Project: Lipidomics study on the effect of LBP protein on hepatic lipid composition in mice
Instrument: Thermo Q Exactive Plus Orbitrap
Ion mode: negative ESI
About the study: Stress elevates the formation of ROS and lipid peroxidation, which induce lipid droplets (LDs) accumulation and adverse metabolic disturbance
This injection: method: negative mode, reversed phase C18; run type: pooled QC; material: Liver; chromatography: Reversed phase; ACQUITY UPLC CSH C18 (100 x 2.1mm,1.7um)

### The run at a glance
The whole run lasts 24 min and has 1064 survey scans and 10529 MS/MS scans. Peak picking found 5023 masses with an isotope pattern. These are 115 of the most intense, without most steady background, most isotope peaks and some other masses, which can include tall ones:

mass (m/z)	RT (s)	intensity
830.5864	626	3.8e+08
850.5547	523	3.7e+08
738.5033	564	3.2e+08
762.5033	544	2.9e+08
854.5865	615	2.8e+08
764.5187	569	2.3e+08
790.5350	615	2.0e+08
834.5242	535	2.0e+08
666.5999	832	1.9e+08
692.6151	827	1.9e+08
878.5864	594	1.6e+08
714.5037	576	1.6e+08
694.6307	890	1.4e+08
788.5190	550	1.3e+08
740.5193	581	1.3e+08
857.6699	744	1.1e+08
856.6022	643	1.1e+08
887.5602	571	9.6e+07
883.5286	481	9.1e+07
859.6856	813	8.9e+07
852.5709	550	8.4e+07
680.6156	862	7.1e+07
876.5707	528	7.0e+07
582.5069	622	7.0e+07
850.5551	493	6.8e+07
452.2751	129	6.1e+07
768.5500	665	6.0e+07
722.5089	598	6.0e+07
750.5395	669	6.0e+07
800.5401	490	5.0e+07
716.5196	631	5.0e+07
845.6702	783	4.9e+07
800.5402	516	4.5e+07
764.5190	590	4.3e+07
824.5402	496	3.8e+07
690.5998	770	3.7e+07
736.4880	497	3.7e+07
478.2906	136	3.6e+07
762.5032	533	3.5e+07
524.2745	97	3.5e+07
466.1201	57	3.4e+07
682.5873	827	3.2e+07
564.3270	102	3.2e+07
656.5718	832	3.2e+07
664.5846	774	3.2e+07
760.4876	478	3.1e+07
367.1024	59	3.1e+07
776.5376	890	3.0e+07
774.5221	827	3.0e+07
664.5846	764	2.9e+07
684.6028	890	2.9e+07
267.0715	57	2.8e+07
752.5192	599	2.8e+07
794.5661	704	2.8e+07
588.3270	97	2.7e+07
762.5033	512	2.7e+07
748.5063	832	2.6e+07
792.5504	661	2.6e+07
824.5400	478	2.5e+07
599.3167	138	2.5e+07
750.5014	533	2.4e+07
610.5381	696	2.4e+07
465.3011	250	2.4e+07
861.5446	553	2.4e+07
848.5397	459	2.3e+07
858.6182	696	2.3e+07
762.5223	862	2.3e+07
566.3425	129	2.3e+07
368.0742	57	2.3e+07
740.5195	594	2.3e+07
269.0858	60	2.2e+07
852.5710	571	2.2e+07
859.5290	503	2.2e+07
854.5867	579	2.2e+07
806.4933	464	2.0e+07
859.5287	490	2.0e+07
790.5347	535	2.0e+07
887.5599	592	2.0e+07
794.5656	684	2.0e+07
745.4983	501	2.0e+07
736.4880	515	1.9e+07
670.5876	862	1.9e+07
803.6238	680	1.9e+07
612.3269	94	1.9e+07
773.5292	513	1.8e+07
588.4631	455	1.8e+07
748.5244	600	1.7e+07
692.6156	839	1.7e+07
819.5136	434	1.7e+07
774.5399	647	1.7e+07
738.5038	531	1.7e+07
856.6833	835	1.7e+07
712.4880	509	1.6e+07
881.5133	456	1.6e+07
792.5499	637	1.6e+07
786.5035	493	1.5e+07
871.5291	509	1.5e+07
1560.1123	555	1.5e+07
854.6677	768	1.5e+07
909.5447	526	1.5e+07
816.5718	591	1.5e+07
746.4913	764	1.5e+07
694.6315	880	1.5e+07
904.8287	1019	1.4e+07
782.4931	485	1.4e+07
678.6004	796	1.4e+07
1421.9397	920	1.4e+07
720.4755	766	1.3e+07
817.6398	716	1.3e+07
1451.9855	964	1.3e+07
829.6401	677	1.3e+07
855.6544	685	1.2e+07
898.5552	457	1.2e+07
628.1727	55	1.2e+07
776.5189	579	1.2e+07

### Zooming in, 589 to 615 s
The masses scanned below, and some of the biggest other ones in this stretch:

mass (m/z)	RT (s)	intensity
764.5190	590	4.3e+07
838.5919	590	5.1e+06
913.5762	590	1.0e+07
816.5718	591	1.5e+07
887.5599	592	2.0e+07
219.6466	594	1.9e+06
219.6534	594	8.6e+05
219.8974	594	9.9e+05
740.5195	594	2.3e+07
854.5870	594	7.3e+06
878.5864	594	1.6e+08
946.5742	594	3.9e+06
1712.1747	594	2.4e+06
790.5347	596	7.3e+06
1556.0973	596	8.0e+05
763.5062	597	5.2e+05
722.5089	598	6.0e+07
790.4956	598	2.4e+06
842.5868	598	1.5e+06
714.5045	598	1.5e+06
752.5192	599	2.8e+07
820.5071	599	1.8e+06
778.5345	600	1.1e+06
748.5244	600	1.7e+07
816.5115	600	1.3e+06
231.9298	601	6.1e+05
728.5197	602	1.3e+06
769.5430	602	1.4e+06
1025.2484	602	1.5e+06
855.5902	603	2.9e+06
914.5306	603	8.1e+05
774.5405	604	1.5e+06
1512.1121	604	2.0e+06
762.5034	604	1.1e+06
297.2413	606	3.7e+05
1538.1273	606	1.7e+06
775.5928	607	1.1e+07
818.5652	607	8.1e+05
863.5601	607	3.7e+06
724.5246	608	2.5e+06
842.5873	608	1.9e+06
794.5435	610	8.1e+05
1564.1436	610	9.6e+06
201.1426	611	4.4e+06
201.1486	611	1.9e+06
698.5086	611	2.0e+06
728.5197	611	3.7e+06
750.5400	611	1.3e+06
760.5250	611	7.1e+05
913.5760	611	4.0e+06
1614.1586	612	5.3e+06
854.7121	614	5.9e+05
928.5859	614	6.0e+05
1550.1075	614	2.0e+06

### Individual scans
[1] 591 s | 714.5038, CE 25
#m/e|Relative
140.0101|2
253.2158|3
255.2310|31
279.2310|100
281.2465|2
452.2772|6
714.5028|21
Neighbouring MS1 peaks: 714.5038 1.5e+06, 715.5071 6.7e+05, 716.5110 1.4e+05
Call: Lipid: PE 16:0_18:2 (C39H74NO8P, [M-H]-). Double-bond positions are not determined.
Fragment ions: 255.2310 = C16H31O2-; 279.2310 = C18H31O2-; 714.5028 = C39H73NO8P- precursor

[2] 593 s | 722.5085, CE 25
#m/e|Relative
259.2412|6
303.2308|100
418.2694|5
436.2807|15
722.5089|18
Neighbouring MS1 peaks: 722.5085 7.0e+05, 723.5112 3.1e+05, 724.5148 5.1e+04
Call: Ion C41H73NO7P-, likely [M-H]- of C41H74NO7P; structure open. Likely class: Glycerophospholipids.
Fragment ions: 259.2412 = C19H31-; 303.2308 = C20H31O2-; 418.2694 = C21H41NO5P-; 436.2807 = C21H43NO6P-; 722.5089 = C41H73NO7P- precursor

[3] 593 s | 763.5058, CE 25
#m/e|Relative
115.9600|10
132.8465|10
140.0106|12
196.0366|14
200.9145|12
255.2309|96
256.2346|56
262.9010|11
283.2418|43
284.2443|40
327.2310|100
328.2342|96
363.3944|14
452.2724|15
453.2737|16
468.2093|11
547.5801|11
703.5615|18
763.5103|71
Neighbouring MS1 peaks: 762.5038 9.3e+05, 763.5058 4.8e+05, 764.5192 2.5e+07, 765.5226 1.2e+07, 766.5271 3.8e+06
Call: The ion is C43H73NO8P-. What was isolated is the M+1 isotope of that ion.

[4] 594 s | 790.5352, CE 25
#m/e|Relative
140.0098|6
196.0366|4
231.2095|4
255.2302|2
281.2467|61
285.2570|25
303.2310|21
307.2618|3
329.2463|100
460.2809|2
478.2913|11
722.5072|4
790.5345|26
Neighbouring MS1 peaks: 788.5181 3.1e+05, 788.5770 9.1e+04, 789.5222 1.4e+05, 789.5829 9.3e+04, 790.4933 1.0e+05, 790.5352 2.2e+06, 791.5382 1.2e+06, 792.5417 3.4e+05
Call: [M-H]- of PE 18:1_22:5, C45H78NO8P (rule-based lipid annotation).
Fragment ions: 140.0098 = C2H7NO4P-; 196.0366 = C5H11NO5P-; 231.2095 = C17H27-; 281.2467 = C18H33O2-; 285.2570 = C21H33-; 303.2310 = C20H31O2-; 329.2463 = C22H33O2-; 478.2913 = C23H45NO7P-; 722.5072 = C41H73NO7P-; 790.5345 = C45H77NO8P- precursor

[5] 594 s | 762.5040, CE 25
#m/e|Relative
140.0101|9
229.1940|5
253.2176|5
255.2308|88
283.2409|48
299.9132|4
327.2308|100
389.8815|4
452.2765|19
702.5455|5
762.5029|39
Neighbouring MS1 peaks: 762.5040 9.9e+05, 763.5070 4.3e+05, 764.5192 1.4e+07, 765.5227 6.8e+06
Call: Fragments are those of a phosphatidylethanolamine. Mass fits PE 16:0_22:6, C43H74NO8P, as [M-H]-.
Fragment ions: 140.0101 = C2H7NO4P-; 229.1940 = C17H25-; 255.2308 = C16H31O2-; 283.2409 = C21H31-; 327.2308 = C22H31O2-; 452.2765 = C28H38NO4-; 762.5029 = C43H73NO8P- precursor

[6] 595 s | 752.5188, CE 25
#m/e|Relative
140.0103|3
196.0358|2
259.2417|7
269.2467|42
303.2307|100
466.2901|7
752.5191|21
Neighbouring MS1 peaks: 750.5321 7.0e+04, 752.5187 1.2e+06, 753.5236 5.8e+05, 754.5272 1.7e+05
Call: Level 3: PE 17:0_20:4 | C42H76NO8P | [M-H]-. Double-bond positions are not determined.
Fragment ions: 259.2417 = C19H31-; 269.2467 = C17H33O2-; 303.2307 = C20H31O2-; 466.2901 = C22H45NO7P-; 752.5191 = C42H75NO8P- precursor

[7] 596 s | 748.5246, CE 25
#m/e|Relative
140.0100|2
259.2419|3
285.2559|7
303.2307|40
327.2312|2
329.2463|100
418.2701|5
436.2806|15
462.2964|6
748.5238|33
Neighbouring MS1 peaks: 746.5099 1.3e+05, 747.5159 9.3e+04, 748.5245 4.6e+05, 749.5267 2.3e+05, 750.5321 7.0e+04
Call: The ion is C43H75NO7P-.
Fragment ions: 285.2559 = C21H33-; 303.2307 = C20H31O2-; 329.2463 = C22H33O2-; 418.2701 = C21H41NO5P-; 436.2806 = C21H43NO6P-; 462.2964 = C23H45NO6P-; 748.5238 = C43H75NO7P- precursor

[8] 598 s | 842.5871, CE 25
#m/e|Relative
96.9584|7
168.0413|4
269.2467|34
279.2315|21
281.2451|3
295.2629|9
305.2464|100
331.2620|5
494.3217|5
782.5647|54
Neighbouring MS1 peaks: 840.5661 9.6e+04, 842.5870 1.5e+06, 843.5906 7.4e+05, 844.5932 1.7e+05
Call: Fragments are those of a phosphatidylcholine. Mass fits PC 17:0_20:3, C45H84NO8P, as [M+HCOO]-.
Fragment ions: 269.2467 = C17H33O2-; 279.2315 = C18H31O2-; 295.2629 = C19H35O2-; 305.2464 = C20H33O2-; 331.2620 = C22H35O2-; 494.3217 = C24H49NO7P-; 782.5647 = C44H81NO8P-

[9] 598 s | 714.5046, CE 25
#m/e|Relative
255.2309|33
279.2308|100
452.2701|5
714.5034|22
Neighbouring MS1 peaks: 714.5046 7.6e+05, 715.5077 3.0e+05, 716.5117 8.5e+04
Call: Lipid: PE 16:0_18:2 (C39H74NO8P, [M-H]-).
Fragment ions: 255.2309 = C16H31O2-; 279.2308 = C18H31O2-; 714.5034 = C39H73NO8P- precursor

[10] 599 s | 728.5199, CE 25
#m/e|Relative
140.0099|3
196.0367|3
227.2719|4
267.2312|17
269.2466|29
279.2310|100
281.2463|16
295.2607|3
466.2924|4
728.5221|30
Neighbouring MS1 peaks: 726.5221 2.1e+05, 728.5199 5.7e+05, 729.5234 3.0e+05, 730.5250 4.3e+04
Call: Fragments are those of a phosphatidylethanolamine. Mass fits PE 35:2, C40H76NO8P, as [M-H]-. Only the total of carbons and double bonds is known.
Fragment ions: 267.2312 = C17H31O2-; 269.2466 = C17H33O2-; 279.2310 = C18H31O2-; 281.2463 = C18H33O2-; 728.5221 = C40H75NO8P- precursor

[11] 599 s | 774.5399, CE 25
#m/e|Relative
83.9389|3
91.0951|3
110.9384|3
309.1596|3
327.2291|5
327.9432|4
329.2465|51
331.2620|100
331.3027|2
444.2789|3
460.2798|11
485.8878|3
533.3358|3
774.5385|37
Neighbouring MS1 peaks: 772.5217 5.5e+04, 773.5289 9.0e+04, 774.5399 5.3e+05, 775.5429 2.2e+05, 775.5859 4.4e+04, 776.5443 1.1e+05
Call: A weak lead: PE O-40:7, C45H78NO7P, [M-H]-.
Fragment ions: 327.2291 = C15H36O5P-; 329.2465 = C22H33O2-; 331.2620 = C22H35O2-; 460.2798 = C23H43NO6P-; 774.5385 = C45H77NO7P- precursor

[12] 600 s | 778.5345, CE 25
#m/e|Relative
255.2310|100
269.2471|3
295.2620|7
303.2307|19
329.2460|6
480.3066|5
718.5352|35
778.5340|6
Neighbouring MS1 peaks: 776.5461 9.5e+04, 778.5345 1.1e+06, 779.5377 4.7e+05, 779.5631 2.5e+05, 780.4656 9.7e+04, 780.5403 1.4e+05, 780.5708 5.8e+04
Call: Ion C44H77NO8P-, likely [M-H]- of C44H78NO8P; structure open.
Chance of each structure for C44H78NO8P [M-H]-: PE-NMe(16:0/22:5(4Z,7Z,10Z,13Z,16Z)), CCCCCC=CCC=CCC=CCC=CCC=CCCC(=O)OC(COC(=O)CCCCCCCCCCCCCCC)COP(=O)(O)OCCNC, p=11%; PE-NMe(22:5(4Z,7Z,10Z,13Z,16Z)/16:0), CCCCCC=CCC=CCC=CCC=CCC=CCCC(=O)OCC(COP(=O)(O)OCCNC)OC(=O)CCCCCCCCCCCCCCC, p=7%; other, p=82%
Fragment ions: 255.2310 = C16H31O2-; 295.2620 = C19H35O2-; 303.2307 = C20H31O2-; 329.2460 = C22H33O2-; 480.3066 = C23H47NO7P-; 778.5340 = C44H77NO8P- precursor

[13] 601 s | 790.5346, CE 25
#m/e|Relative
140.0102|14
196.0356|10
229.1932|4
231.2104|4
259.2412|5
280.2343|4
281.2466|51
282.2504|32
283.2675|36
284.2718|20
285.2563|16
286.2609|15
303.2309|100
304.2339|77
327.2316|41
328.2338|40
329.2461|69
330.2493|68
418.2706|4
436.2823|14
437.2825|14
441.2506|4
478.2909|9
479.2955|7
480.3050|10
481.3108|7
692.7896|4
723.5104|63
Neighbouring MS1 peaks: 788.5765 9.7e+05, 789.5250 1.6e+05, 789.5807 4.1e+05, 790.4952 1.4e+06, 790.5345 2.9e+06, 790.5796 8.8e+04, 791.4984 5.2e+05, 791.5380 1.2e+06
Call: phosphatidylethanolamine; PE 18:1_22:5; C45H78NO8P; [M-H]-.
Fragment ions: 140.0102 = C2H7NO4P-; 196.0356 = C5H11NO5P-; 259.2412 = C19H31-; 281.2466 = C18H33O2-; 285.2563 = C21H33-; 303.2309 = C20H31O2-; 329.2461 = C22H33O2-; 418.2706 = C21H41NO5P-; 436.2823 = C28H38NO3-; 478.2909 = C23H45NO7P-; 480.3050 = C23H47NO7P-

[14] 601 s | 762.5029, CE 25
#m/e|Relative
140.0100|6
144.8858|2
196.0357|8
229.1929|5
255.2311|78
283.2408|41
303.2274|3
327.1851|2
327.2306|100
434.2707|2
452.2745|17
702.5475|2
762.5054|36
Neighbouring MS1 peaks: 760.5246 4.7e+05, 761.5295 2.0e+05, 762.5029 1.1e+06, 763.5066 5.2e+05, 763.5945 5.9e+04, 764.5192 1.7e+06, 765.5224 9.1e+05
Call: Fragments are those of a phosphatidylethanolamine. Mass fits PE 16:0_22:6, C43H74NO8P, as [M-H]-.
Fragment ions: 140.0100 = C2H7NO4P-; 196.0357 = C5H11NO5P-; 255.2311 = C16H31O2-; 283.2408 = C21H31-; 327.2306 = C22H31O2-; 452.2745 = C21H43NO7P-; 762.5054 = C43H73NO8P- precursor

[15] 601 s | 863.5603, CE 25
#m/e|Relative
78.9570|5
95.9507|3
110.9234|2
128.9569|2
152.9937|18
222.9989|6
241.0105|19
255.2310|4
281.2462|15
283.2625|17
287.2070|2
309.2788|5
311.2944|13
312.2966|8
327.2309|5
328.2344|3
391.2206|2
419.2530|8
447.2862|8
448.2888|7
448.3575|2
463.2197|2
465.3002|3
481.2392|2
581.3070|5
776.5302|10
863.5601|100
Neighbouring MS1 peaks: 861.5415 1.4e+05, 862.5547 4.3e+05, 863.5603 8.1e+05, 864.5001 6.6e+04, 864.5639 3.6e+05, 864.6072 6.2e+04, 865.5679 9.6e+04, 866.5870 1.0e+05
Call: PI 18:0_18:1, C45H85O13P, [M-H]-; phosphatidylinositol by its class-specific fragments.
Fragment ions: 152.9937 = C3H6O5P-; 222.9989 = C6H8O7P-; 241.0105 = C6H10O8P-; 255.2310 = C16H31O2-; 281.2462 = C18H33O2-; 283.2625 = C18H35O2-; 327.2309 = C22H31O2-; 419.2530 = C21H40O6P-; 447.2862 = C30H39O3-; 481.2392 = C18H42O12P-; 863.5601 = C45H84O13P- precursor

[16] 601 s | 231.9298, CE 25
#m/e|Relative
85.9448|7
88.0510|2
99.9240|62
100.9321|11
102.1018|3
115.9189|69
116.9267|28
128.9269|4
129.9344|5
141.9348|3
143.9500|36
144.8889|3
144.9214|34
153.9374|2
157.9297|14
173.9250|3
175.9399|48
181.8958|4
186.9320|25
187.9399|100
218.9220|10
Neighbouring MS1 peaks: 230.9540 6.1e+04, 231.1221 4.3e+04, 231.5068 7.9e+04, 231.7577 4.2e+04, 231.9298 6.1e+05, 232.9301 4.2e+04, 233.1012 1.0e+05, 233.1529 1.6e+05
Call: Reads as inorganic or metal-containing ion.

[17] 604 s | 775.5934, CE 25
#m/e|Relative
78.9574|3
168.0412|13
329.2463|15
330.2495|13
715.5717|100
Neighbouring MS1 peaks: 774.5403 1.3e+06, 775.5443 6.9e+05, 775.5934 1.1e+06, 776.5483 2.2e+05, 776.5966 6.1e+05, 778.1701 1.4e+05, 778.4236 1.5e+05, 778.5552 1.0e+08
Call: Lipid: SM 36:1;O2 (C41H83N2O6P, [M+HCOO]-). Only the total of carbons and double bonds is known.
Fragment ions: 168.0412 = C4H11NO4P-; 329.2463 = C22H33O2-; 715.5717 = C40H80N2O6P-

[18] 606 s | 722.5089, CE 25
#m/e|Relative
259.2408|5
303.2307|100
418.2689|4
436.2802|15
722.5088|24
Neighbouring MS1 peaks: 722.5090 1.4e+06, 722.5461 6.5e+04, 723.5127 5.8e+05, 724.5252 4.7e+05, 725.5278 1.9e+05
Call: Ion C41H73NO7P-, likely [M-H]- of C41H74NO7P; structure open.
Fragment ions: 259.2408 = C19H31-; 303.2307 = C20H31O2-; 418.2689 = C21H41NO5P-; 436.2802 = C21H43NO6P-; 722.5088 = C41H73NO7P- precursor

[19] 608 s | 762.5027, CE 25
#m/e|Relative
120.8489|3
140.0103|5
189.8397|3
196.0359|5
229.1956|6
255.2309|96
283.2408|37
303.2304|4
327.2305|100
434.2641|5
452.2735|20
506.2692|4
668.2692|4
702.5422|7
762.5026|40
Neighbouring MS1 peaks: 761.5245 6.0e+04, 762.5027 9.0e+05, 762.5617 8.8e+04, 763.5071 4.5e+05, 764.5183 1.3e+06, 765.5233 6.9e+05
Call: Lipid: PE 16:0_22:6 (C43H74NO8P, [M-H]-). Chain lengths come from the fragments; sn-positions and double-bond positions are open.
Fragment ions: 140.0103 = C2H7NO4P-; 196.0359 = C5H11NO5P-; 255.2309 = C16H31O2-; 283.2408 = C21H31-; 327.2305 = C22H31O2-; 434.2641 = C21H41NO6P-; 452.2735 = C21H43NO7P-; 762.5026 = C43H73NO8P- precursor

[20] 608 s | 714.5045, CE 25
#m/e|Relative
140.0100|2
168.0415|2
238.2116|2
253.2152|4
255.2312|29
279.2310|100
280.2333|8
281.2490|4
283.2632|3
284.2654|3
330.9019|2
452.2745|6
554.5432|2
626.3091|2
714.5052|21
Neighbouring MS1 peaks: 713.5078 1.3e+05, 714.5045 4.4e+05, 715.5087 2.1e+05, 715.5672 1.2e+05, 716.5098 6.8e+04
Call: phosphatidylethanolamine; PE 16:0_18:2; C39H74NO8P; [M-H]-. Double-bond positions are not determined.
Fragment ions: 253.2152 = C16H29O2-; 255.2312 = C16H31O2-; 279.2310 = C18H31O2-; 452.2745 = C21H43NO7P-; 714.5052 = C39H73NO8P- precursor

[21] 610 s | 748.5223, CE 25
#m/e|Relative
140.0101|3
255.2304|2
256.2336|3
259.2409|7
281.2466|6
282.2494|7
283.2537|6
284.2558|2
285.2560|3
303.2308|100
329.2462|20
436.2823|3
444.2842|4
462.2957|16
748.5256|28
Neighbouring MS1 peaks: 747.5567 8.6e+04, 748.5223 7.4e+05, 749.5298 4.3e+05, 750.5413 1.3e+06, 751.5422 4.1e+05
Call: Ion C43H75NO7P-, likely [M-H]- of C43H76NO7P; structure open.
Fragment ions: 259.2409 = C19H31-; 281.2466 = C18H33O2-; 303.2308 = C20H31O2-; 329.2462 = C22H33O2-; 462.2957 = C23H45NO6P-; 748.5256 = C43H75NO7P- precursor

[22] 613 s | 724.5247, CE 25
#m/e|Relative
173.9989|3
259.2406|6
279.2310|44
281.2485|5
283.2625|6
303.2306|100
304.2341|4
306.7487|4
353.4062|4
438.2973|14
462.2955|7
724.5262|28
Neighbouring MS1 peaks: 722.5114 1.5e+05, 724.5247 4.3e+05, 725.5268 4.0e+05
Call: Ion C41H75NO7P-, likely [M-H]- of C41H76NO7P; structure open.
Fragment ions: 259.2406 = C19H31-; 279.2310 = C18H31O2-; 283.2625 = C18H35O2-; 303.2306 = C20H31O2-; 462.2955 = C23H45NO6P-; 724.5262 = C41H75NO7P- precursor

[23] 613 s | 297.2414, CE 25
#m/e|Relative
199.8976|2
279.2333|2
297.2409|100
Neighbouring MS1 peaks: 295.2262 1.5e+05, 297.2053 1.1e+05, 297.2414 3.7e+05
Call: The ion is C18H33O3-. A better scan would help confirm this.

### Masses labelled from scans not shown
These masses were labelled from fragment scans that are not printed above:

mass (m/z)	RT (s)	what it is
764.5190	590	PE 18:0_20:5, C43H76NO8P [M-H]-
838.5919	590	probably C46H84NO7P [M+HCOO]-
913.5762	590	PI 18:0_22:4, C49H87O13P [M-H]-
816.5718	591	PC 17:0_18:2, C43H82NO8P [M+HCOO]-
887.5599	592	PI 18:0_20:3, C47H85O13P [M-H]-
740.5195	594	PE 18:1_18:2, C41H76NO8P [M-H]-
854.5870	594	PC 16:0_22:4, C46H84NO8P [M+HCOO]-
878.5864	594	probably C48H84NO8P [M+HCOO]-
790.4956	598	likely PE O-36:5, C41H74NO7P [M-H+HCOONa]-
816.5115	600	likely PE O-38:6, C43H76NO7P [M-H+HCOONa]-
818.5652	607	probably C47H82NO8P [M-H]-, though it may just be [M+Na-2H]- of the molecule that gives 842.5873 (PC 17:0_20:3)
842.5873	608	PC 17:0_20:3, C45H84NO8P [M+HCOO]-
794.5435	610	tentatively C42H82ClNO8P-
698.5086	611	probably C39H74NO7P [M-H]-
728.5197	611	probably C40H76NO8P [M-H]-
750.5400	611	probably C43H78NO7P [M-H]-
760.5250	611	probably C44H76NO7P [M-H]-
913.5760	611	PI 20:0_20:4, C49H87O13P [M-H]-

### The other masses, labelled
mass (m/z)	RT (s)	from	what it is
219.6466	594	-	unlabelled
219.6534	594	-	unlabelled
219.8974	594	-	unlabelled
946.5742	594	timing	probably [M+HCOO+HCOONa]- of the molecule that gives 878.5864 (C48H84NO8P)
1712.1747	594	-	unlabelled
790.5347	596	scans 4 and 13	PE 18:1_22:5, C45H78NO8P [M-H]-
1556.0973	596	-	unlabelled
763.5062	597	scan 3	perhaps an isotope peak of C43H73NO8P-
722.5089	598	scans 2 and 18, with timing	probably [M-H]- of the molecule that gives 790.4956 (likely PE O-36:5)
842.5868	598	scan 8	PC 17:0_20:3, C45H84NO8P [M+HCOO]-
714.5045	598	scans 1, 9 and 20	PE 16:0_18:2, C39H74NO8P [M-H]-
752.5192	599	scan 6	PE 17:0_20:4, C42H76NO8P [M-H]-
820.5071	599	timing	probably [M-H+HCOONa]- of the molecule that gives 752.5192 (PE 17:0_20:4)
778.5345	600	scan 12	probably C44H78NO8P [M-H]-
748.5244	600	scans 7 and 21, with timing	probably [M-H]- of the molecule that gives 816.5115 (likely PE O-38:6)
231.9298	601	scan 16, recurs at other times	probably an inorganic or metal-containing ion (perhaps background, or a peak's tail)
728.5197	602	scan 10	PE 35:2, C40H76NO8P [M-H]-
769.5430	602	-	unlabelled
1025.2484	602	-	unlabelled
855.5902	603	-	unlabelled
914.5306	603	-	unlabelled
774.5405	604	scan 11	tentatively PE O-40:7, C45H78NO7P [M-H]-
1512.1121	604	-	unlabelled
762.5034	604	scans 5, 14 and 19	PE 16:0_22:6, C43H74NO8P [M-H]-
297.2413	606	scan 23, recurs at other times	probably C18H33O3- (perhaps background, or a peak's tail)
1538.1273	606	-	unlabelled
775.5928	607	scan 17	SM 36:1;O2, C41H83N2O6P [M+HCOO]-
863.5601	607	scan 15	PI 18:0_18:1, C45H85O13P [M-H]-
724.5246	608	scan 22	probably C41H76NO7P [M-H]-
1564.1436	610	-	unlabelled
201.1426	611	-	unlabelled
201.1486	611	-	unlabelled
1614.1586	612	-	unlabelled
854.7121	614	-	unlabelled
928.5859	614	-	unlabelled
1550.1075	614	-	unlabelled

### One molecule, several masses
- At 594 s, 2 masses probably come from one molecule, C48H84NO8P: 878.5864 [M+HCOO]- and 946.5742 [M+HCOO+HCOONa]-.
- At 598 s, 2 masses probably come from one molecule, likely PE O-36:5 (C41H74NO7P): 790.4956 [M-H+HCOONa]- and 722.5089 [M-H]-.
- At 599 s, 2 masses probably come from one molecule, PE 17:0_20:4 (C42H76NO8P): 752.5192 [M-H]- and 820.5071 [M-H+HCOONa]-.
- At 600 s, 2 masses probably come from one molecule, likely PE O-38:6 (C43H76NO7P): 816.5115 [M-H+HCOONa]- and 748.5244 [M-H]-.